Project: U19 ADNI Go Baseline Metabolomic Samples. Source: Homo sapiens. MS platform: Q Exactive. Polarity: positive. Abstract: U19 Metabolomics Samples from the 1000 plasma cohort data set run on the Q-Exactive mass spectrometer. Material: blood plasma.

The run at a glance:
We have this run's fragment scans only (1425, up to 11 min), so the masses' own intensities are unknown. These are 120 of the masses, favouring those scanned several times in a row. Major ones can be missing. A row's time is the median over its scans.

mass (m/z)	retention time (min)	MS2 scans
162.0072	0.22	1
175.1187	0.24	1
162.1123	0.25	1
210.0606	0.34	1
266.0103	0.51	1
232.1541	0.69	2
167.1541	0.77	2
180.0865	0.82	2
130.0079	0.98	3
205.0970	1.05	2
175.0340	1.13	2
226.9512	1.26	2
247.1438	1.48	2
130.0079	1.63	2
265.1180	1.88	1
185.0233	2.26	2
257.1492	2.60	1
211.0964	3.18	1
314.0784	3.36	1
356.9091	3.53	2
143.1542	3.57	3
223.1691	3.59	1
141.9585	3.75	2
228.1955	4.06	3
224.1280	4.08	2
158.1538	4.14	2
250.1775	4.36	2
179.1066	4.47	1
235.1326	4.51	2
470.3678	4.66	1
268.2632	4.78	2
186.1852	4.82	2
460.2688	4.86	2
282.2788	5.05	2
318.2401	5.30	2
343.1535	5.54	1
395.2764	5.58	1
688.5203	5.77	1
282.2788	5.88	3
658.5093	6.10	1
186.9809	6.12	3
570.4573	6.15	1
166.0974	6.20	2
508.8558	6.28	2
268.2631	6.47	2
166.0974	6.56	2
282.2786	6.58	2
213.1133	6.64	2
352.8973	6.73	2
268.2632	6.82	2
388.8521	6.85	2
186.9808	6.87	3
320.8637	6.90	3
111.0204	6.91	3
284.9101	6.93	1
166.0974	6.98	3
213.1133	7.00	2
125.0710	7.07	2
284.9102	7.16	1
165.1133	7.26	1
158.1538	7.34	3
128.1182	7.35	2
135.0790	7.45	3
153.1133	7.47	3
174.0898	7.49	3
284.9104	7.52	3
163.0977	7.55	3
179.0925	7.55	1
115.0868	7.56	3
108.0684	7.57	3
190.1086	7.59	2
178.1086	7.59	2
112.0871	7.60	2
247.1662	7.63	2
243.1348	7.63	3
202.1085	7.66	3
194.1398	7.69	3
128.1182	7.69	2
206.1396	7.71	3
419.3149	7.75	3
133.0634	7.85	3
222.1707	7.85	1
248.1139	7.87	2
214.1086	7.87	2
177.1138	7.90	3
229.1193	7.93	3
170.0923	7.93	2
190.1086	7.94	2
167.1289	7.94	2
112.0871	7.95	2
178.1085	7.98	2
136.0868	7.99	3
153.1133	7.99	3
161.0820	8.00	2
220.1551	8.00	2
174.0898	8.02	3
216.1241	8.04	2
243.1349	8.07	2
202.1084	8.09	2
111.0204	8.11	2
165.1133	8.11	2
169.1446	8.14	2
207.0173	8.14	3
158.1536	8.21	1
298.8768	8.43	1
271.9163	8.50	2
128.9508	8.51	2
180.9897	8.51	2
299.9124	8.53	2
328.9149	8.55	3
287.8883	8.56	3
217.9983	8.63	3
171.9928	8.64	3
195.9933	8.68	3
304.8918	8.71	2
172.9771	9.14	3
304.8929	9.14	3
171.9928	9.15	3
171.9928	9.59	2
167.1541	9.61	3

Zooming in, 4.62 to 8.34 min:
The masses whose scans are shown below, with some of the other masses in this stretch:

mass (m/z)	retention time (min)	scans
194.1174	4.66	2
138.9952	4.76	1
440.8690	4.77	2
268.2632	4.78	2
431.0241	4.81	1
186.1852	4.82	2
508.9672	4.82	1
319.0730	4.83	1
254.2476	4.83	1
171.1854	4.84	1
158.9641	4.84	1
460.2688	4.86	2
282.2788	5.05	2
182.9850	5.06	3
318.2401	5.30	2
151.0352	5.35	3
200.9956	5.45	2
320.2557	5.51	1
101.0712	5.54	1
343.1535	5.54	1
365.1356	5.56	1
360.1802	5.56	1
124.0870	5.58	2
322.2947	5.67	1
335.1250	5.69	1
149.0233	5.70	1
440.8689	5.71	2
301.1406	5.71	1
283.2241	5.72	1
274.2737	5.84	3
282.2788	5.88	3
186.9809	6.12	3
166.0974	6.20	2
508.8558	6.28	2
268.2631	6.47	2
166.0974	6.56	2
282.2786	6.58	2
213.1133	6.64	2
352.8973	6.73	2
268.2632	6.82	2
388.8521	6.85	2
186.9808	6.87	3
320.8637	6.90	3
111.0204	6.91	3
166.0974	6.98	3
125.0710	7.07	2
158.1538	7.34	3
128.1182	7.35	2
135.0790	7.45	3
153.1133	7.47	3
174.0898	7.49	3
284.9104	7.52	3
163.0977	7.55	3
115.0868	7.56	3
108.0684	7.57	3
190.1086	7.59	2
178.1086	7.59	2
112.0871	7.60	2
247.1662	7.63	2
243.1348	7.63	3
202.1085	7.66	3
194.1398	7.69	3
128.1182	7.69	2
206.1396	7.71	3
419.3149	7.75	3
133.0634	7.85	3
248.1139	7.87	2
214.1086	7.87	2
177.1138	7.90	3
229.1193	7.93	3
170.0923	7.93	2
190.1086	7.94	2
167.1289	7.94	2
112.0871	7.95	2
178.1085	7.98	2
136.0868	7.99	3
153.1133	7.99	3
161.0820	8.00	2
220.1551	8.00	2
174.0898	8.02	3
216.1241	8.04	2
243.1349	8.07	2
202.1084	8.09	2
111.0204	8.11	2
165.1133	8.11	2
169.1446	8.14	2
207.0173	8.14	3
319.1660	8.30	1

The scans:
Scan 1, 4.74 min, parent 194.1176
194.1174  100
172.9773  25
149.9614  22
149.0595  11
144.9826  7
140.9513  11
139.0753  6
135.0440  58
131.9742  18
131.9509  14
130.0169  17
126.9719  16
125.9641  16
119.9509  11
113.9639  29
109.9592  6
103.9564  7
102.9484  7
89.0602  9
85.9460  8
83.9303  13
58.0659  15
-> Best ion formula, uncertain: C11H16NO2+. A better scan would help confirm this. Some main peaks are unassigned, so the spectrum may be mixed.

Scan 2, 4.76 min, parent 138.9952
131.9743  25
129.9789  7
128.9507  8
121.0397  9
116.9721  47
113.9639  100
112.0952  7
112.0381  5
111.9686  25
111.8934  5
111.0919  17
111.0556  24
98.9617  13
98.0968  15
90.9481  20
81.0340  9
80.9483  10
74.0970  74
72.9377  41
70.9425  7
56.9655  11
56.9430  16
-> Reads as inorganic or metal-containing ion.

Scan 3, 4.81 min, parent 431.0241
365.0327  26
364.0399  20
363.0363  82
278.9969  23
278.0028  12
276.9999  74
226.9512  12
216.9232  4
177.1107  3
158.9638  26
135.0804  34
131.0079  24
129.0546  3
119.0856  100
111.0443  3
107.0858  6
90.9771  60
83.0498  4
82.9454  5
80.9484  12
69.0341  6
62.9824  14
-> By mass alone: 135.0804 C9H11O+, 119.0856 C9H11+, 107.0858 C8H11+.

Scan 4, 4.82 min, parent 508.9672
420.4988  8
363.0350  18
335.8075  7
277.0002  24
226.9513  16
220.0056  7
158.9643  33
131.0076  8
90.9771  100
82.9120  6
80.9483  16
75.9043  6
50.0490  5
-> Reads as inorganic or metal-containing ion.

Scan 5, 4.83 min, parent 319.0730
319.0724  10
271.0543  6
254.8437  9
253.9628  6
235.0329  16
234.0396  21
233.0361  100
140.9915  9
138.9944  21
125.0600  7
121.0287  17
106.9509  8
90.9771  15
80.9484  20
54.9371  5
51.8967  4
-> [M+H]+ of C17H15ClO4; a weak lead is Fenofibric acid, CC(C)(Oc1ccc(C(=O)c2ccc(Cl)cc2)cc1)C(=O)O or something close to it.
Fragment ions:
- 319.0724 C17H16ClO4+ (precursor)
- 233.0361 C13H10ClO2+ (C4H6O2 lost)
- 138.9944 C7H4ClO+ (C10H12O3 lost)
- 125.0600 C7H9O2+ (C10H7ClO2 lost)
- 121.0287 C7H5O2+ (C10H11ClO2 lost)
Candidates for C17H15ClO4 [M+H]+, with the chance of each:
- Fenofibric acid, CC(C)(Oc1ccc(C(=O)c2ccc(Cl)cc2)cc1)C(=O)O (0.26)
- none of these (0.74)

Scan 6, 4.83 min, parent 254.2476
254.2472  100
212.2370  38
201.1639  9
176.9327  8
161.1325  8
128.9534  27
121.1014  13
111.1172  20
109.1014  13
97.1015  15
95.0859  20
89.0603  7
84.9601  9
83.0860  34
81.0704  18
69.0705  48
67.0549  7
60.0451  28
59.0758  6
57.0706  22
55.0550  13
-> C16H32NO+; most likely C16H31NO as [M+H]+. No structure assigned.
Fragment ions:
- 254.2472 C16H32NO+ (precursor)
- 212.2370 C14H30N+ (C2H2O lost)
- 121.1014 C9H13+
- 111.1172 C8H15+ (C8H17NO lost)
- 109.1014 C8H13+ (C8H19NO lost)
- 97.1015 C7H13+ (C9H19NO lost)
- 95.0859 C7H11+ (C9H21NO lost)
- 83.0860 C6H11+ (C10H21NO lost)
- 81.0704 C6H9+ (C10H23NO lost)
- 69.0705 C5H9+ (C11H23NO lost)
- 67.0549 C5H7+ (C11H25NO lost)
- 60.0451 C2H6NO+ (C14H26 lost)
- 57.0706 C4H9+ (C12H23NO lost)
- 55.0550 C4H7+ (C12H25NO lost)
Candidates for C16H31NO [M+H]+, with the chance of each:
- N-[(E)-tetradec-2-enyl]acetamide, CCCCCCCCCCCC=CCNC(C)=O (0.16)
- none of these (0.84)

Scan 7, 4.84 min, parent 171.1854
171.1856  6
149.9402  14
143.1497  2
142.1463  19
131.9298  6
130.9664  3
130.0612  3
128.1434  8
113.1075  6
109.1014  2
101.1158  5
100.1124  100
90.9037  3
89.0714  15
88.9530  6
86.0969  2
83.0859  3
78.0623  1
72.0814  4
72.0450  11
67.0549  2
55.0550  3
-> C10H23N2+; most likely C10H22N2 as [M+H]+. No structure assigned.
Fragment ions:
- 171.1856 C10H23N2+ (precursor)
- 128.1434 C8H18N+ (C2H5N lost)
- 113.1075 C6H13N2+ (C4H10 lost)
- 100.1124 C6H14N+ (C4H9N lost)
- 72.0814 C4H10N+ (C6H13N lost)
Candidates for C10H22N2 [M+H]+, with the chance of each:
- N,N,N',N'-tetraethylethene-1,2-diamine, CCN(C=CN(CC)CC)CC (0.17)
- none of these (0.83)

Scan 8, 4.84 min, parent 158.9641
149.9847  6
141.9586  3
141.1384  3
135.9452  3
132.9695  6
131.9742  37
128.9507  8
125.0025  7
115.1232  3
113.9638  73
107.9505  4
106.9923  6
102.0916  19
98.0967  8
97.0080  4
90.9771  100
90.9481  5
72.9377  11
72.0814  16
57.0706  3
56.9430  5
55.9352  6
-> Reads as salt cluster ion.

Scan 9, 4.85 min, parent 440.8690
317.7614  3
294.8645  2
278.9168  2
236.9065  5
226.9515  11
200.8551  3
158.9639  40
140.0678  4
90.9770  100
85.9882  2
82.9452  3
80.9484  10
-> Reads as inorganic or metal-containing ion.

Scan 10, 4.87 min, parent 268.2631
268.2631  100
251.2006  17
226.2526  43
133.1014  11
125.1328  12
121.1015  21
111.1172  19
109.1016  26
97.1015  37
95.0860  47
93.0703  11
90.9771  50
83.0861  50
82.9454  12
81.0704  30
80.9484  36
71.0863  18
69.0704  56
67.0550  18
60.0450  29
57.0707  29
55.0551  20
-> Best ion formula, uncertain: C17H34NO+.
Fragment ions:
- 268.2631 C17H34NO+ (precursor)
- 226.2526 C15H32N+ (C2H2O lost)
- 133.1014 C10H13+
- 125.1328 C9H17+ (C8H17NO lost)
- 121.1015 C9H13+
- 111.1172 C8H15+ (C9H19NO lost)
- 109.1016 C8H13+ (C9H21NO lost)
- 97.1015 C7H13+ (C10H21NO lost)
- 95.0860 C7H11+ (C10H23NO lost)
- 93.0703 C7H9+
- 83.0861 C6H11+ (C11H23NO lost)
- 81.0704 C6H9+ (C11H25NO lost)
- 71.0863 C5H11+ (C12H23NO lost)
- 69.0704 C5H9+ (C12H25NO lost)
- 67.0550 C5H7+
- 60.0450 C2H6NO+
- 57.0707 C4H9+
- 55.0551 C4H7+

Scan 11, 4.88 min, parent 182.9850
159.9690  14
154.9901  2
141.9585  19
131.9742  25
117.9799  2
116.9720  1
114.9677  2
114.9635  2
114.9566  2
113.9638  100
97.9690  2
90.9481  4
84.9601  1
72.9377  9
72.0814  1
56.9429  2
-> Reads as inorganic or metal-containing ion.

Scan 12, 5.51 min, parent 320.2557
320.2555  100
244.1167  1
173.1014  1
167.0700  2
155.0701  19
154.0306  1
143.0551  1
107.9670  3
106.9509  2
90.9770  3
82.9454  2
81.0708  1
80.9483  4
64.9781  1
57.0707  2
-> Ion formula C18H35NNaO2+; adduct and structure open. Another ion of the same compound would help confirm this.

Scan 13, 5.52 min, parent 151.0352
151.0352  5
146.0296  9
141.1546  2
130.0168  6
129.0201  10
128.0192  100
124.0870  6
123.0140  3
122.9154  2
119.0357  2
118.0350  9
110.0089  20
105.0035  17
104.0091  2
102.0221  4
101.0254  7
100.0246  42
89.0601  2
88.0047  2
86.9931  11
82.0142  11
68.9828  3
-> Reads as magnesium adduct ion (MgC5H7N2O2+).

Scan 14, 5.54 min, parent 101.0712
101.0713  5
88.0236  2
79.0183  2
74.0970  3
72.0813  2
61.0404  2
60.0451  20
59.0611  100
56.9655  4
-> C4H9N2O+; most likely C4H8N2O as [M+H]+. No structure assigned.
Fragment ions:
- 101.0713 C4H9N2O+ (precursor)
- 60.0451 C2H6NO+ (C2H3N lost)
- 59.0611 C2H7N2+ (C2H2O lost)
Candidates for C4H8N2O [M+H]+, with the chance of each:
- N-(1-aminoethenyl)acetamide, C=C(N)NC(C)=O (0.19)
- N-(methyliminomethyl)acetamide, CN=CNC(C)=O (0.07)
- none of these (0.74)

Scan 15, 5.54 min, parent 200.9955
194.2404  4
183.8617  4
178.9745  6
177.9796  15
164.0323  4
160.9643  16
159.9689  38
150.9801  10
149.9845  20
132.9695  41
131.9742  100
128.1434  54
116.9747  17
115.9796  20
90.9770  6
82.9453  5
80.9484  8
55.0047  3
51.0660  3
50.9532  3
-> Reads as inorganic or metal-containing ion.

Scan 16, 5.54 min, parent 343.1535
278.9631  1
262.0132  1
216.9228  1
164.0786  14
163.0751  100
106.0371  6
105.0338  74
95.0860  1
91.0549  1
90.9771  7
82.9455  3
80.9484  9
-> Tentatively Di(propylene glycol) dibenzoate, CC(COCC(C)OC(=O)c1ccccc1)OC(=O)c1ccccc1 (C20H22O5, [M+H]+). Likely class: Benzene and substituted derivatives.
Fragment ions:
- 163.0751 C10H11O2+ (C10H12O3 lost)
- 105.0338 C7H5O+
Candidates for C20H22O5 [M+H]+, with the chance of each:
- Di(propylene glycol) dibenzoate, CC(COCC(C)OC(=O)c1ccccc1)OC(=O)c1ccccc1 (0.61)
- 2-(2-benzoyloxypropoxy)propyl benzoate, CC(COC(=O)c1ccccc1)OCC(C)OC(=O)c1ccccc1 (0.11)
- 3-(3-benzoyloxypropoxy)propyl benzoate, O=C(OCCCOCCCOC(=O)c1ccccc1)c1ccccc1 (0.10)
- 2-(1-benzoyloxypropan-2-yloxy)propyl benzoate, CC(COC(=O)c1ccccc1)OC(C)COC(=O)c1ccccc1 (0.09)
- none of these (0.09)

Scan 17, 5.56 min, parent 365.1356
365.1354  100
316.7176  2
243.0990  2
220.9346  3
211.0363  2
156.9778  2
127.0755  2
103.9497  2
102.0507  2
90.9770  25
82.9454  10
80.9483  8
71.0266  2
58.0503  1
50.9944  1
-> Comes out with scan 16, and together they fit one molecule, C20H22O5, as [M+H]+ there and [M+Na]+ here. That would make the ion C20H22NaO5+.

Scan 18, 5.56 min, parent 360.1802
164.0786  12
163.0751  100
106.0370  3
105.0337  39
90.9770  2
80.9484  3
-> Elutes with scan 16, and the two masses fit one molecule, C20H22O5, as [M+H]+ there and [M+NH4]+ here. Tentatively Di(propylene glycol) dibenzoate, CC(COCC(C)OC(=O)c1ccccc1)OC(=O)c1ccccc1 (C20H22O5, [M+NH4]+).
Fragment ions:
- 163.0751 C10H11O2+ (C10H15NO3 lost)
- 105.0337 C7H5O+
Candidates for C20H22O5 [M+NH4]+, with the chance of each:
- Di(propylene glycol) dibenzoate, CC(COCC(C)OC(=O)c1ccccc1)OC(=O)c1ccccc1 (0.63)
- 2-(2-benzoyloxypropoxy)propyl benzoate, CC(COC(=O)c1ccccc1)OCC(C)OC(=O)c1ccccc1 (0.14)
- 2-(1-benzoyloxypropan-2-yloxy)propyl benzoate, CC(COC(=O)c1ccccc1)OC(C)COC(=O)c1ccccc1 (0.06)
- 3-(3-benzoyloxypropoxy)propyl benzoate, O=C(OCCCOCCCOC(=O)c1ccccc1)c1ccccc1 (0.04)
- none of these (0.13)

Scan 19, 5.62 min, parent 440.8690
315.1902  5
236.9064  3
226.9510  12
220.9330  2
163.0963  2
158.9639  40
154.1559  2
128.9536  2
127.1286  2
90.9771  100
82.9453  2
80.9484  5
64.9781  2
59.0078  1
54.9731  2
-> Reads as inorganic or metal-containing ion.

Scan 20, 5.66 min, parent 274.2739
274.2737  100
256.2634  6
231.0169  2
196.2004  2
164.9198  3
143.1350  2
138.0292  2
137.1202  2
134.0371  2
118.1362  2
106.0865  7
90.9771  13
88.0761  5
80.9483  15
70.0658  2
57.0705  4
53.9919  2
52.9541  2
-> Ion formula C16H36NO2+; adduct and structure open.

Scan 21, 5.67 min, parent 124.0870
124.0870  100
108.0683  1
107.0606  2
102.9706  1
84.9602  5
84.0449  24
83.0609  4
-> Best ion formula, uncertain: C6H10N3+.

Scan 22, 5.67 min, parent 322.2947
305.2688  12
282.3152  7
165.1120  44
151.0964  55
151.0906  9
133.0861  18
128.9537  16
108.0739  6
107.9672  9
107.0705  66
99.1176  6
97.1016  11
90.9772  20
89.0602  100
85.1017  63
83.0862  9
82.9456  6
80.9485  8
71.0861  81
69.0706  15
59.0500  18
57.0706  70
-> C17H40NO4+; most likely C17H36O4 as [M+NH4]+. No structure assigned.
Fragment ions:
- 305.2688 C17H37O4+ (NH3 lost)
- 165.1120 C7H17O4+ (C10H23N lost)
- 151.0964 C6H15O4+ (C11H25N lost)
- 107.0705 C4H11O3+
- 99.1176 C7H15+
- 97.1016 C7H13+
- 85.1017 C6H13+
- 83.0862 C6H11+
- 71.0861 C5H11+
- 69.0706 C5H9+
- 59.0500 C3H7O+
- 57.0706 C4H9+

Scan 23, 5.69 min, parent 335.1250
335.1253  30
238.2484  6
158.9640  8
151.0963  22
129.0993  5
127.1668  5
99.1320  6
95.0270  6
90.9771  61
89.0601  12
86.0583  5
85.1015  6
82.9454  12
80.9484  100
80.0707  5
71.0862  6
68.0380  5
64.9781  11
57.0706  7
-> Ion formula C19H20NaO4+; adduct and structure open. Another ion of the same compound would help confirm this. Some main peaks are unassigned, so the spectrum may be mixed.

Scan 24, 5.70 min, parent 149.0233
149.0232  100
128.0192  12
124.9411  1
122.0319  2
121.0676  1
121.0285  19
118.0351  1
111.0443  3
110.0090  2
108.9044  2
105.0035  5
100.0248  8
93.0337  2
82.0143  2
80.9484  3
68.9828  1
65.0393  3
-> Ion formula C8H5O3+; adduct and structure open. May be an in-source fragment.

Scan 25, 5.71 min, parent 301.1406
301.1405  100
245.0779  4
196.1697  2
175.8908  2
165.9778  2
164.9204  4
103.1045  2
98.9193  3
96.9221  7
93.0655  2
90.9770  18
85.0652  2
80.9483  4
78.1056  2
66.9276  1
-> Best ion formula, uncertain: C16H22NaO4+. A better scan would help confirm this.

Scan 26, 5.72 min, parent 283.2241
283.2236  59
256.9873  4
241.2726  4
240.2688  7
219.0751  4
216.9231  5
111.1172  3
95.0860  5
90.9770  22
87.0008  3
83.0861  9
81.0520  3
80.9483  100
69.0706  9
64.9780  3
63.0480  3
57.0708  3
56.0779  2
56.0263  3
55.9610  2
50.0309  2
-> Best ion formula, uncertain: C15H32NaO3+. Another ion of the same compound would help confirm this. Some main peaks are unassigned, so the spectrum may be mixed.

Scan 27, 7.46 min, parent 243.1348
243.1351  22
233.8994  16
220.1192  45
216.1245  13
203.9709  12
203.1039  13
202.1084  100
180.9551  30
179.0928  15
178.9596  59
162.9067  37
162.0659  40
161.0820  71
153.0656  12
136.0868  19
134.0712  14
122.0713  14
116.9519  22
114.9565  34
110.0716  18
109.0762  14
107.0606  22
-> Ion formula C12H15N6+; adduct and structure open. Another ion of the same compound would help confirm this.
Fragment ions:
- 243.1351 C12H15N6+ (precursor)
- 216.1245 C11H14N5+ (HCN lost)
- 203.1039 C9H11N6+ (C3H4 lost)
- 202.1084 C10H12N5+ (C2H3N lost)
- 162.0659 C6H6N6+•
- 161.0820 C8H9N4+ (C4H6N2 lost)
- 136.0868 C7H10N3+ (C5H5N3 lost)
- 134.0712 C7H8N3+ (C5H7N3 lost)
- 122.0713 C6H8N3+ (C6H7N3 lost)
- 110.0716 C5H8N3+ (C7H7N3 lost)
- 109.0762 C6H9N2+ (C6H6N4 lost)
- 107.0606 C6H7N2+ (C6H8N4 lost)

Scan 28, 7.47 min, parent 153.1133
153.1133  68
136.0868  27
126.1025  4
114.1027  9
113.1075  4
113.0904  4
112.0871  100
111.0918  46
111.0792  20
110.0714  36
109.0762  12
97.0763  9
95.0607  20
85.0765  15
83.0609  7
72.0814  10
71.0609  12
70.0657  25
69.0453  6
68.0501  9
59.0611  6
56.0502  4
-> Ion formula C7H13N4+; adduct and structure open.
Fragment ions:
- 153.1133 C7H13N4+ (precursor)
- 136.0868 C7H10N3+ (NH3 lost)
- 126.1025 C6H12N3+ (HCN lost)
- 114.1027 C5H12N3+ (C2HN lost)
- 113.1075 C6H13N2+ (CN2 lost)
- 112.0871 C5H10N3+ (C2H3N lost)
- 111.0918 C6H11N2+ (CH2N2 lost)
- 110.0714 C5H8N3+ (C2H5N lost)
- 109.0762 C6H9N2+ (CH4N2 lost)
- 97.0763 C5H9N2+ (C2H4N2 lost)
- 95.0607 C5H7N2+ (C2H6N2 lost)
- 85.0765 C4H9N2+ (C3H4N2 lost)
- 83.0609 C4H7N2+ (C3H6N2 lost)
- 72.0814 C4H10N+ (C3H3N3 lost)
- 71.0609 C3H7N2+ (C4H6N2 lost)
- 70.0657 C4H8N+ (C3H5N3 lost)
- 69.0453 C3H5N2+ (C4H8N2 lost)
- 68.0501 C4H6N+ (C3H7N3 lost)
- 59.0611 C2H7N2+ (C5H6N2 lost)
- 56.0502 C3H6N+ (C4H7N3 lost)

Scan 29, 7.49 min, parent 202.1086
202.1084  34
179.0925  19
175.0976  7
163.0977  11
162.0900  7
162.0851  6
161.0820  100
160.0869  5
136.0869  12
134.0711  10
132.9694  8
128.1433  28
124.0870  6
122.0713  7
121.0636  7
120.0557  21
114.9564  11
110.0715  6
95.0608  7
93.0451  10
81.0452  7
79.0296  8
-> Ion formula C10H12N5+; adduct and structure open.
Fragment ions:
- 202.1084 C10H12N5+ (precursor)
- 175.0976 C9H11N4+ (HCN lost)
- 163.0977 C8H11N4+ (C2HN lost)
- 161.0820 C8H9N4+ (C2H3N lost)
- 160.0869 C9H10N3+ (CH2N2 lost)
- 136.0869 C7H10N3+ (C3H2N2 lost)
- 134.0711 C7H8N3+ (C3H4N2 lost)
- 124.0870 C6H10N3+ (C4H2N2 lost)
- 122.0713 C6H8N3+ (C4H4N2 lost)
- 120.0557 C6H6N3+ (C4H6N2 lost)
- 110.0715 C5H8N3+ (C5H4N2 lost)
- 95.0608 C5H7N2+ (C5H5N3 lost)
- 93.0451 C5H5N2+ (C5H7N3 lost)
- 81.0452 C4H5N2+ (C6H7N3 lost)
- 79.0296 C4H3N2+ (C6H9N3 lost)

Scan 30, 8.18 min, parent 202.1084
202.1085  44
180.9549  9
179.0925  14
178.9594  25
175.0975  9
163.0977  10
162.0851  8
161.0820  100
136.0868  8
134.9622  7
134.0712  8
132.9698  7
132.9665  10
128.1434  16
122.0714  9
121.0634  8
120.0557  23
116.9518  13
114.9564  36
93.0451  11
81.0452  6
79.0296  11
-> Best ion formula, uncertain: C10H12N5+. A better scan would help confirm this.
Fragment ions:
- 202.1085 C10H12N5+ (precursor)
- 175.0975 C9H11N4+ (HCN lost)
- 163.0977 C8H11N4+ (C2HN lost)
- 161.0820 C8H9N4+ (C2H3N lost)
- 136.0868 C7H10N3+ (C3H2N2 lost)
- 134.0712 C7H8N3+ (C3H4N2 lost)
- 122.0714 C6H8N3+ (C4H4N2 lost)
- 120.0557 C6H6N3+ (C4H6N2 lost)
- 93.0451 C5H5N2+ (C5H7N3 lost)
- 81.0452 C4H5N2+ (C6H7N3 lost)
- 79.0296 C4H3N2+ (C6H9N3 lost)

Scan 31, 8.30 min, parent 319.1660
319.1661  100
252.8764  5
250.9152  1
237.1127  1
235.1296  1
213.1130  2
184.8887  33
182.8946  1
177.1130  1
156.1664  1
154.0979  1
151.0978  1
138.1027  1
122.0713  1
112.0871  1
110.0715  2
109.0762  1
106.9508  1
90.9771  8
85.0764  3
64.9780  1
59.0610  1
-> By mass alone: 110.0715 C5H8N3+, 85.0764 C4H9N2+.

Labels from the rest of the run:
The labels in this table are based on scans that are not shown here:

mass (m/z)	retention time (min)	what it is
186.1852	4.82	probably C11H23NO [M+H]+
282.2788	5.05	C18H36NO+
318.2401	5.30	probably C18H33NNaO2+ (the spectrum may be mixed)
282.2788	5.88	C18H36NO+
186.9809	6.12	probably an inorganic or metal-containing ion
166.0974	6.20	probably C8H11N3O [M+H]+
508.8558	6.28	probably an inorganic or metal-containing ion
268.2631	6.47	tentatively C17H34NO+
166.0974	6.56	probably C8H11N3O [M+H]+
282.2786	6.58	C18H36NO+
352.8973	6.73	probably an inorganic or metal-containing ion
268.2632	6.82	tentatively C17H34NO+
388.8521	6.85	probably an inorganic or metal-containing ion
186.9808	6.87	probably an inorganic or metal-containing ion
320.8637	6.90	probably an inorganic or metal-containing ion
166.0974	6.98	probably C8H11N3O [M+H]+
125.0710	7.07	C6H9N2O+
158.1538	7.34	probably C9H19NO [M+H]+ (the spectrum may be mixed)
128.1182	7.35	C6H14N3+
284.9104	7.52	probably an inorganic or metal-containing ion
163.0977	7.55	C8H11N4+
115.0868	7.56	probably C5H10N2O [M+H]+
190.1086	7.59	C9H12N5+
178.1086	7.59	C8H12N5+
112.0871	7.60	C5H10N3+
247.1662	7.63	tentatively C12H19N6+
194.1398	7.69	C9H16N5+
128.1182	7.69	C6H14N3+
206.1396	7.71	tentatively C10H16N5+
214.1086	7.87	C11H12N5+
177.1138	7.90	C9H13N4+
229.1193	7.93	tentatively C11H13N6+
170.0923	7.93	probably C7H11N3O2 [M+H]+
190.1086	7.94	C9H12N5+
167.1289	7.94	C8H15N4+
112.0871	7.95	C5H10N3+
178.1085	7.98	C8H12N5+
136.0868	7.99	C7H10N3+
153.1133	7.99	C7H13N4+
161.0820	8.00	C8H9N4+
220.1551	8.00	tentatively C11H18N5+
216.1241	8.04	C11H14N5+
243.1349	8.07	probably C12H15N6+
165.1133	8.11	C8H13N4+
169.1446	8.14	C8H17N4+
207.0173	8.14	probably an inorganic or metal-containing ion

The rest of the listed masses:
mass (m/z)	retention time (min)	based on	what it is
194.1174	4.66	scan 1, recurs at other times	tentatively C11H16NO2+ (the spectrum may be mixed) (perhaps background, or a peak's tail)
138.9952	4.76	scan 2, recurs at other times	probably an inorganic or metal-containing ion (perhaps background, or a peak's tail)
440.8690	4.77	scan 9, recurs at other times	probably an inorganic or metal-containing ion (perhaps background, or a peak's tail)
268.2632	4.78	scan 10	tentatively C17H34NO+
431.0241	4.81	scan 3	unknown
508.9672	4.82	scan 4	probably an inorganic or metal-containing ion
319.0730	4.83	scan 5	tentatively Fenofibric acid or an isomer, C17H15ClO4 [M+H]+
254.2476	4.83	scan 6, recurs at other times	probably C16H31NO [M+H]+ (perhaps background, or a peak's tail)
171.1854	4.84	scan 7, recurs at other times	probably C10H22N2 [M+H]+ (perhaps background, or a peak's tail)
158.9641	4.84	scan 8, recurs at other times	probably a salt cluster ion (perhaps background, or a peak's tail)
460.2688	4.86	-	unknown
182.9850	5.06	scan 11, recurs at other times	probably an inorganic or metal-containing ion (perhaps background, or a peak's tail)
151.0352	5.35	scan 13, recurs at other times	probably a magnesium adduct ion (perhaps background, or a peak's tail)
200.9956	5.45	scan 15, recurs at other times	probably an inorganic or metal-containing ion (perhaps background, or a peak's tail)
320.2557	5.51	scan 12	probably C18H35NNaO2+
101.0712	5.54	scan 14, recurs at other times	probably C4H8N2O [M+H]+ (perhaps background, or a peak's tail)
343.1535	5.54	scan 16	tentatively Di(propylene glycol) dibenzoate, C20H22O5 [M+H]+, usually a lab contaminant
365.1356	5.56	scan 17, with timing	probably [M+Na]+ of the molecule that gives 343.1535 (tentatively Di(propylene glycol) dibenzoate), usually a lab contaminant
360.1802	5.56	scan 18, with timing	probably [M+NH4]+ of the molecule that gives 343.1535 (tentatively Di(propylene glycol) dibenzoate), usually a lab contaminant
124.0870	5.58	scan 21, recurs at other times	tentatively C6H10N3+ (perhaps background, or a peak's tail)
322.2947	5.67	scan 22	probably C17H36O4 [M+NH4]+
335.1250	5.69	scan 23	probably C19H20NaO4+ (the spectrum may be mixed)
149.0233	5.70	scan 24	probably C8H5O3+
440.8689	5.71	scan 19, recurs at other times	probably an inorganic or metal-containing ion (perhaps background, or a peak's tail)
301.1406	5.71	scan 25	tentatively C16H22NaO4+
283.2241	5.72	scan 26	tentatively C15H32NaO3+ (the spectrum may be mixed)
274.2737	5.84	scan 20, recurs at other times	probably C16H36NO2+ (perhaps background, or a peak's tail)
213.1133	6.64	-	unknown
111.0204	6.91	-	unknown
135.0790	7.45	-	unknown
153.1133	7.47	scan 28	C7H13N4+
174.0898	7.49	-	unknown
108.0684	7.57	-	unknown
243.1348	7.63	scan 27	probably C12H15N6+
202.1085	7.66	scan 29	C10H12N5+
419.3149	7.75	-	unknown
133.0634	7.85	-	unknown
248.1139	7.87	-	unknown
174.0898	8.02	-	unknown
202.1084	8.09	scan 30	tentatively C10H12N5+
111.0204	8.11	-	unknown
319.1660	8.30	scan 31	unknown

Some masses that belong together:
- At 5.54 min, 3 masses probably come from one molecule, tentatively Di(propylene glycol) dibenzoate (C20H22O5), usually a lab contaminant: 343.1535 [M+H]+, 365.1356 [M+Na]+ and 360.1802 [M+NH4]+.